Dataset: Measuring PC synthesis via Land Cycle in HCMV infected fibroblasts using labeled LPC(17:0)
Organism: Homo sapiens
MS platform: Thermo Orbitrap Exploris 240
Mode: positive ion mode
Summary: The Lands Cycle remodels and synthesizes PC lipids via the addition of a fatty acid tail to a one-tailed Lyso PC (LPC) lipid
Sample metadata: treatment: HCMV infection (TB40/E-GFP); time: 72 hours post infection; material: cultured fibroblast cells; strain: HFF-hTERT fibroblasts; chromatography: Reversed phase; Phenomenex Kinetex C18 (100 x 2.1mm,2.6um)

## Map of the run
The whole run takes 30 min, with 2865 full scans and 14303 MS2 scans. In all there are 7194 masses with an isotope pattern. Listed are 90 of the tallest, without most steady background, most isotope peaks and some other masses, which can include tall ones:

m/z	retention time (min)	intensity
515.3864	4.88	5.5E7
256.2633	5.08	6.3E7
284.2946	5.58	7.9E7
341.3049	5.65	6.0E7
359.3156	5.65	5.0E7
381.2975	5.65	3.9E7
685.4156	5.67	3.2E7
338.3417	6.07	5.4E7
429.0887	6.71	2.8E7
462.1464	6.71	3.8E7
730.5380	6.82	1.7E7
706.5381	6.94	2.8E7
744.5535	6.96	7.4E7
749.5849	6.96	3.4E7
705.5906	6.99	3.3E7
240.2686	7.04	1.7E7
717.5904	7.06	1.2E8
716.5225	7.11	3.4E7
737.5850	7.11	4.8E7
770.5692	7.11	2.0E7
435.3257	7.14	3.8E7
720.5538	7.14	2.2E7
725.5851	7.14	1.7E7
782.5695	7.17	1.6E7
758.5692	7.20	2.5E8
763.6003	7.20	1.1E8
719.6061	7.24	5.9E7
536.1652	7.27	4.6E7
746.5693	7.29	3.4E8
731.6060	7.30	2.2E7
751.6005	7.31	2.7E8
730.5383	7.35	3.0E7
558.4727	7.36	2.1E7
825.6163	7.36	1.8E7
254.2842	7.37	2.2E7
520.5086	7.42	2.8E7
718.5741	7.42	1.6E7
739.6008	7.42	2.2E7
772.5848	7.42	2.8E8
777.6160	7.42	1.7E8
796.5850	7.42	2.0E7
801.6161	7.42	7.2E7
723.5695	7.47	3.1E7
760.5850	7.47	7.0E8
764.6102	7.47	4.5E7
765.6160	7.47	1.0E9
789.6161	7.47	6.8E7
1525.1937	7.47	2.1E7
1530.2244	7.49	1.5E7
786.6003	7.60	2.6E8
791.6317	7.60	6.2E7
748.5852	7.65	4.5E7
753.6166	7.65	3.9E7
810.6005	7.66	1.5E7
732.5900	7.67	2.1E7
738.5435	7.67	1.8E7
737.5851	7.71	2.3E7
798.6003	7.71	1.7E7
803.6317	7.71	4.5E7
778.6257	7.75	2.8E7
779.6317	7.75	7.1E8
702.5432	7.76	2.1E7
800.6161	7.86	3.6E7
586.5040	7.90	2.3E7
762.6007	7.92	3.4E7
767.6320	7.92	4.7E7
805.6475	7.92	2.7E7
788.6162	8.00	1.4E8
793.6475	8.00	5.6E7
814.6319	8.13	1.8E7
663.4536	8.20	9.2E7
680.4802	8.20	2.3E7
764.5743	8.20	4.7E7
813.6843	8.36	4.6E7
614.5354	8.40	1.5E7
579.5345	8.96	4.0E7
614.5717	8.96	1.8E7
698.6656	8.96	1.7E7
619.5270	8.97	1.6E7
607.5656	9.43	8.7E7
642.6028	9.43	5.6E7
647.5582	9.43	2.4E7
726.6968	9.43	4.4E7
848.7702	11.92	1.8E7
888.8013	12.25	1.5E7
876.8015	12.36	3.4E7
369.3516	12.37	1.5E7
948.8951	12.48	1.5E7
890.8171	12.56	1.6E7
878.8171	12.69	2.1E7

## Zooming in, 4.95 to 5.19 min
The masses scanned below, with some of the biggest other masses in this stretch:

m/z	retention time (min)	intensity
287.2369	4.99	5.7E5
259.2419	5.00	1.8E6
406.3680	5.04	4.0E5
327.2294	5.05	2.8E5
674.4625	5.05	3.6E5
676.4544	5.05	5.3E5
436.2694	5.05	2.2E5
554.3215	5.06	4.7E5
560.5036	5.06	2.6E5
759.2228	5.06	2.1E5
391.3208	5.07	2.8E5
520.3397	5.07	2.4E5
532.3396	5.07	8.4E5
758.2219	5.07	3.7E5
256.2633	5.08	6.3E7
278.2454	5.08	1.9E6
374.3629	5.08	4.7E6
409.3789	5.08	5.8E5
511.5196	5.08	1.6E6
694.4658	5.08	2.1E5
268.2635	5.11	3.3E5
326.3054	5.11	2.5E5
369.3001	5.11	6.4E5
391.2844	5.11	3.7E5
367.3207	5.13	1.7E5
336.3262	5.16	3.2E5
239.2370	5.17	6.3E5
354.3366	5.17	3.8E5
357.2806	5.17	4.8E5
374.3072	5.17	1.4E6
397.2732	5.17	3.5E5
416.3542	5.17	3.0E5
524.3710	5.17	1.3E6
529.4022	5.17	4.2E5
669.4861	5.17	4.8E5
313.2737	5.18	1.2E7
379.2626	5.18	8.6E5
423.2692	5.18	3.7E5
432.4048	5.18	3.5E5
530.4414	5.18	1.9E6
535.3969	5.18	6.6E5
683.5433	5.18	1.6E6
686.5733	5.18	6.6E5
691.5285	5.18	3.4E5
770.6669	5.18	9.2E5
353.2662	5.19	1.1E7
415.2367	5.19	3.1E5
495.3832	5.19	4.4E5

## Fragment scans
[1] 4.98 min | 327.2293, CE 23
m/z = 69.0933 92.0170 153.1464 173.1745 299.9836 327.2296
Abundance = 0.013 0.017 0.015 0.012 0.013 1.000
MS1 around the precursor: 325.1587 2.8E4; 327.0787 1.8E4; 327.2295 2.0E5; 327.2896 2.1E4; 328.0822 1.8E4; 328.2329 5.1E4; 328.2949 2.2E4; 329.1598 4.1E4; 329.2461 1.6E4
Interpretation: The ion is C20H32NaO2+. Another ion of the same compound would help confirm this.

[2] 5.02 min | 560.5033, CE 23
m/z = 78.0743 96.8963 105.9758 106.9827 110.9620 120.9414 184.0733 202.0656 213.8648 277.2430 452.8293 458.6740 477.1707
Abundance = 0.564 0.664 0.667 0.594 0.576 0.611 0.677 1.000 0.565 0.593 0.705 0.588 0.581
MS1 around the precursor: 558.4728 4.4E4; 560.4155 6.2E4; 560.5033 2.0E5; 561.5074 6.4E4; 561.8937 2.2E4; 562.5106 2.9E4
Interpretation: Likely inorganic or metal-containing ion.

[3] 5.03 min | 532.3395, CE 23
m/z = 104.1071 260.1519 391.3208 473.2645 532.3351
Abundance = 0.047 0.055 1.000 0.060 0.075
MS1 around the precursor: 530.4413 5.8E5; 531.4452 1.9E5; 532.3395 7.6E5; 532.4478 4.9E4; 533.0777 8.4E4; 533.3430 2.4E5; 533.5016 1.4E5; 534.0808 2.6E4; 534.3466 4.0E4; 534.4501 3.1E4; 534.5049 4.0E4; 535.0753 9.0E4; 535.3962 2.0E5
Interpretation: [M+H]+ of LPE 22:3, C27H50NO7P (rule-based lipid annotation).
Annotated peaks:
391.3208 C25H43O3+
532.3351 precursor

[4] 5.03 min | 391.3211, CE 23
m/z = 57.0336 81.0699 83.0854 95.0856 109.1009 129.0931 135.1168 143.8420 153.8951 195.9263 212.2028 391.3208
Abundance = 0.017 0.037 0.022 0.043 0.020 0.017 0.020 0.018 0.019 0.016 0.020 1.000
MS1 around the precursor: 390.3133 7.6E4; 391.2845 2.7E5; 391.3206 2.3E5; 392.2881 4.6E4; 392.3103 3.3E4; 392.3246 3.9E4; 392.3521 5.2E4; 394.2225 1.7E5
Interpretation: Appears at about the same time as scan 3, which has this ion among its fragments, so it may be a piece broken off in the ion source. From this scan alone: Tentative composition C25H43O3+. A better scan would help confirm this. The spectrum may be mixed.
Ranked candidates for C25H42O3 [M+H]+:
4-hydroxy-3-icos-19-en-11-ynyl-5-methyloxolan-2-one, C=CCCCCCCC#CCCCCCCCCCCC1C(=O)OC(C)C1O (0.10)
none of these (0.90)
Annotated peaks:
57.0336 C3H5O+
81.0699 C6H9+
83.0854 C6H11+
95.0856 C7H11+
109.1009 C8H13+
135.1168 C10H15+
391.3208 precursor

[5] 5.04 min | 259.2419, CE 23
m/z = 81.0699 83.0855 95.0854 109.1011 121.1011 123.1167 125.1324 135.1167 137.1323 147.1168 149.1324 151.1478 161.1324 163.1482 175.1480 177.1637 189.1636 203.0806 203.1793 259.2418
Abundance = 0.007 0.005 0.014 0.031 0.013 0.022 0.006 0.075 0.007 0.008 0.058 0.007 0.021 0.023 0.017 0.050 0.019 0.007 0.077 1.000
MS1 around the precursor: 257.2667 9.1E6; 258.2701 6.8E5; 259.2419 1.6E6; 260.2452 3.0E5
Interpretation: The ion is C19H31+.
Annotated peaks:
81.0699 C6H9+
83.0855 C6H11+
95.0854 C7H11+
109.1011 C8H13+
121.1011 C9H13+
123.1167 C9H15+
125.1324 C9H17+
135.1167 C10H15+
137.1323 C10H17+
147.1168 C11H15+
149.1324 C11H17+
151.1478 C11H19+
161.1324 C12H17+
163.1482 C12H19+
175.1480 C13H19+
177.1637 C13H21+
189.1636 C14H21+
203.1793 C15H23+
259.2418 precursor

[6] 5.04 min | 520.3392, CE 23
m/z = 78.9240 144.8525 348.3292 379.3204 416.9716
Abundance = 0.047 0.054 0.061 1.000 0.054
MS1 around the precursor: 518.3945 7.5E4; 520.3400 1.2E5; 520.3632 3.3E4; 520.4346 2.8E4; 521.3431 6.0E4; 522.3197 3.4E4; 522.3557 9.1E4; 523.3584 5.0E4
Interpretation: Fragments are those of a lysophosphatidylethanolamine. Mass fits LPE 21:2, C26H50NO7P, as [M+H]+.
Annotated peaks:
379.3204 C24H43O3+

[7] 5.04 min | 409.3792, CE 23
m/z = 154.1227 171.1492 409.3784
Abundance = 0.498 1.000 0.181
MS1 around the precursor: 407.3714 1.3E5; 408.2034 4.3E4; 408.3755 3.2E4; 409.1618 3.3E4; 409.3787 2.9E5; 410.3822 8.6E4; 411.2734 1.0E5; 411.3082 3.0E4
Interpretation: Tentative composition C25H49N2O2+.
Annotated peaks:
154.1227 C9H16NO+
171.1492 C9H19N2O+
409.3784 precursor

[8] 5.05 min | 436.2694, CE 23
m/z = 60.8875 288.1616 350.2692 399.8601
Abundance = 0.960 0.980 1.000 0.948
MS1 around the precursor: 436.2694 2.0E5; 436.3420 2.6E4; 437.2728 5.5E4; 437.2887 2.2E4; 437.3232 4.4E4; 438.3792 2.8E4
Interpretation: Tentative composition C24H38NO6+.

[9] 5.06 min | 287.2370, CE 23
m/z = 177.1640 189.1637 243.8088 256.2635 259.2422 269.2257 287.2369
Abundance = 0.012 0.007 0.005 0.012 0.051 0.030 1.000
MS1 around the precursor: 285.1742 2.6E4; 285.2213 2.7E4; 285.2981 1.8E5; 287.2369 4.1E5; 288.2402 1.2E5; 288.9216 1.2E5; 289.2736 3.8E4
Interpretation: The ion is C20H31O+.
Annotated peaks:
177.1640 C13H21+
189.1637 C14H21+
259.2422 C19H31+
269.2257 C20H29+
287.2369 precursor

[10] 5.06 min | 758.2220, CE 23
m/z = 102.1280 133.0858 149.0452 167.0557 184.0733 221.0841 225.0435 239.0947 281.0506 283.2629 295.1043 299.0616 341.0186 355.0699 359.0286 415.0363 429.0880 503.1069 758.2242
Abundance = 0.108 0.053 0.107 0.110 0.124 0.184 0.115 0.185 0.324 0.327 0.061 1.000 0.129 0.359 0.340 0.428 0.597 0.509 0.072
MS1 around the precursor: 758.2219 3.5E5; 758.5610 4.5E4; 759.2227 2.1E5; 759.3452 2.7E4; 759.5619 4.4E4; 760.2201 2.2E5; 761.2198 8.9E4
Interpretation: Formula: undetermined. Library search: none.

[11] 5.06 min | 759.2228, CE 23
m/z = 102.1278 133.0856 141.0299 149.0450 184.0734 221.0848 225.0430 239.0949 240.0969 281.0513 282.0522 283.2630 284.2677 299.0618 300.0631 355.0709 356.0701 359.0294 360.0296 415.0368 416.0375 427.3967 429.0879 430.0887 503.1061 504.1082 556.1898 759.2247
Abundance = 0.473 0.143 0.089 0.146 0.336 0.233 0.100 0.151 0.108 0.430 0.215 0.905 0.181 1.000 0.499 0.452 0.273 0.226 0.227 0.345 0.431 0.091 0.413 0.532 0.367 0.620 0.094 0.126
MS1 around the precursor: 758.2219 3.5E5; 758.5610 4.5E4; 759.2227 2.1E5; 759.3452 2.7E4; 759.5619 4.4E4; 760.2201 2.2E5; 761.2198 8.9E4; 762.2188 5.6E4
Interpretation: Formula: undetermined. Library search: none.

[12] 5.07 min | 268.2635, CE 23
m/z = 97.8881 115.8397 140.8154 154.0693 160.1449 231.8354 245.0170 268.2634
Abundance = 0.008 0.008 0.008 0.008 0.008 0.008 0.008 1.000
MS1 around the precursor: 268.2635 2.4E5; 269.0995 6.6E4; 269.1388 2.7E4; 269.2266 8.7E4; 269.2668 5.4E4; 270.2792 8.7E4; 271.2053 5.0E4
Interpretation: Tentative composition C17H34NO+. A better scan would help confirm this.

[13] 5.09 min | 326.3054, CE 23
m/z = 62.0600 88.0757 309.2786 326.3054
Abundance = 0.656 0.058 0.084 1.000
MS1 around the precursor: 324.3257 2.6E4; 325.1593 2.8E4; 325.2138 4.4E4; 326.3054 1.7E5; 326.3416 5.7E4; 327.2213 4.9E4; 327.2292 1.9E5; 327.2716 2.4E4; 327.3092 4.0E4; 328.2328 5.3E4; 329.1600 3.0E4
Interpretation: N-acylethanolamine; NAE 18:1; C20H39NO2; [M+H]+.
Annotated peaks:
62.0600 C2H8NO+
88.0757 C4H10NO+
309.2786 C20H37O2+
326.3054 precursor

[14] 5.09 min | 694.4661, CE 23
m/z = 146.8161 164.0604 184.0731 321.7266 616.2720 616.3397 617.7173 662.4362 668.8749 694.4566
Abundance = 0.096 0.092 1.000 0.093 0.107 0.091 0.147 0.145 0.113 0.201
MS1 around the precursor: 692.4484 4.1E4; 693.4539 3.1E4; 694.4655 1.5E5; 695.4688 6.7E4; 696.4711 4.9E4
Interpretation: A weak lead: PS 29:0, C35H68NO10P, [M+H]+. A better scan would help confirm this.
Annotated peaks:
184.0731 C5H15NO4P+

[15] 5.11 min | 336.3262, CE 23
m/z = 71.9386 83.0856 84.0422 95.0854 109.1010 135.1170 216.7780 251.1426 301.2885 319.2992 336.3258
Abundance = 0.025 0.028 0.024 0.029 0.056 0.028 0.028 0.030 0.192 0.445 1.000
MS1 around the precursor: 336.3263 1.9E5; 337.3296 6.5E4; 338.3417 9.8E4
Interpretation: The ion is C22H42NO+.
Annotated peaks:
83.0856 C6H11+
95.0854 C7H11+
109.1010 C8H13+
135.1170 C10H15+
301.2885 C22H37+
319.2992 C22H39O+
336.3258 precursor

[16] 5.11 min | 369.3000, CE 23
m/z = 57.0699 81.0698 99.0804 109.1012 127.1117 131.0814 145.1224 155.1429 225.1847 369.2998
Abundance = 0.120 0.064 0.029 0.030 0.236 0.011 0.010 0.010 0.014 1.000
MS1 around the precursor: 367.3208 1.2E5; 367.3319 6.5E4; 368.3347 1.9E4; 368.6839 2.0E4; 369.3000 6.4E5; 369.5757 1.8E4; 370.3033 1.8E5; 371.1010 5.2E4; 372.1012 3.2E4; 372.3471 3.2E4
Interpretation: The ion is C22H41O4+.
Annotated peaks:
57.0699 C4H9+
81.0698 C6H9+
99.0804 C6H11O+
109.1012 C8H13+
127.1117 C8H15O+
145.1224 C8H17O2+
155.1429 C10H19O+
225.1847 C14H25O2+
369.2998 precursor

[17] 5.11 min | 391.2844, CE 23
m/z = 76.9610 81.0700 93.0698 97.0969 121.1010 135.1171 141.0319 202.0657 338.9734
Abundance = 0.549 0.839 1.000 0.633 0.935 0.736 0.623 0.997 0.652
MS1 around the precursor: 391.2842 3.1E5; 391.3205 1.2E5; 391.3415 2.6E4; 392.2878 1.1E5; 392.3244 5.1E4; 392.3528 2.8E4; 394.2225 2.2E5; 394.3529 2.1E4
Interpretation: Tentative composition C24H39O4+.
Ranked candidates for C24H38O4 [M+H]+:
CC(=O)OC1CCC2(C)C(CCC3C2CCC2(C)C(C(C)C(=O)O)CCC32)C1 (0.11)
COC(=O)C=COC1CCC2C3CCC4CC(C)(O)CCC4(C)C3CCC12C (0.04)
CC(=O)OC1CCC2(C)C(C1)CC(C)C1C2CCC2(C)C(OC(C)=O)CCC12 (0.04)
none of these (0.81)
Annotated peaks:
81.0700 C6H9+
93.0698 C7H9+
121.1010 C9H13+
135.1171 C10H15+

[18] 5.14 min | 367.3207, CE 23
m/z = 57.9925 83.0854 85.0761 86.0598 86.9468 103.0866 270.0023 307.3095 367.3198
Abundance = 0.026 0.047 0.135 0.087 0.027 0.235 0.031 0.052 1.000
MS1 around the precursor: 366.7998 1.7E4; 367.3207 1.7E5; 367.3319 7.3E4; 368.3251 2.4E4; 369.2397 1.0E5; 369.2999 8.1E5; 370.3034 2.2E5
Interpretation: Tentative composition C23H43O3+. Possibly formed in the source.

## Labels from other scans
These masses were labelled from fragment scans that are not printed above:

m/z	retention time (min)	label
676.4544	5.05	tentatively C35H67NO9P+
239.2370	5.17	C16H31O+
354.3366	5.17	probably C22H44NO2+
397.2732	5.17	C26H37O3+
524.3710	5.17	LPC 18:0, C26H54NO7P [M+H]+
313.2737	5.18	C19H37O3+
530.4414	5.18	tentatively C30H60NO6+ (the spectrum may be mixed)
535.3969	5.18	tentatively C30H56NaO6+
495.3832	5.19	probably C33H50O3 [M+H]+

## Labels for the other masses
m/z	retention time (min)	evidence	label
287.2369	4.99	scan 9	C20H31O+
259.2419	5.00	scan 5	C19H31+
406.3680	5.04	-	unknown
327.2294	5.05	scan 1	probably C20H32NaO2+
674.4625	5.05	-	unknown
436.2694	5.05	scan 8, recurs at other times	tentatively C24H38NO6+ (perhaps background, or a peak's tail)
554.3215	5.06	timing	probably [M+Na]+ of the molecule that gives 532.3396 (LPE 22:3)
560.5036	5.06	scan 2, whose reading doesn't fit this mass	unknown
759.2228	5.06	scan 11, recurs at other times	unknown (perhaps background, or a peak's tail)
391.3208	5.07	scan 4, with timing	C25H43O3+, probably an in-source fragment of the molecule that gives 532.3396 (LPE 22:3)
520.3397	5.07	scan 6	LPE 21:2, C26H50NO7P [M+H]+
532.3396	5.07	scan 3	LPE 22:3, C27H50NO7P [M+H]+
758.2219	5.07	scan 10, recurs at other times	unknown (perhaps background, or a peak's tail)
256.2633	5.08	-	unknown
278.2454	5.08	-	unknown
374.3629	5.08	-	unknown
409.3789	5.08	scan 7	tentatively C25H49N2O2+
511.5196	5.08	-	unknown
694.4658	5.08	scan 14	tentatively PS 29:0, C35H68NO10P [M+H]+
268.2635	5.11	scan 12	tentatively C17H34NO+
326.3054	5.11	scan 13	NAE 18:1, C20H39NO2 [M+H]+
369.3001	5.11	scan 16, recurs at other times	C22H41O4+ (perhaps background, or a peak's tail)
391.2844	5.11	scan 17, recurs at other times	tentatively C24H39O4+ (perhaps background, or a peak's tail)
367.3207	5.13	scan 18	tentatively C23H43O3+
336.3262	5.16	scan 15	C22H42NO+
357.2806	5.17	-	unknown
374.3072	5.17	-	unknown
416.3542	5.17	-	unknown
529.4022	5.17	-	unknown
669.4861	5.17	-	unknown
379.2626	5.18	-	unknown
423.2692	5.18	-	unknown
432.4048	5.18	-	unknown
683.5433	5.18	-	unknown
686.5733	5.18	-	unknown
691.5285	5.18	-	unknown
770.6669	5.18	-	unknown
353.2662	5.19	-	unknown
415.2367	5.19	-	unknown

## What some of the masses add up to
- At 5.07 min, 3 masses probably come from one molecule, LPE 22:3 (C27H50NO7P): 532.3396 [M+H]+, 554.3215 [M+Na]+ and 391.3208 fragment.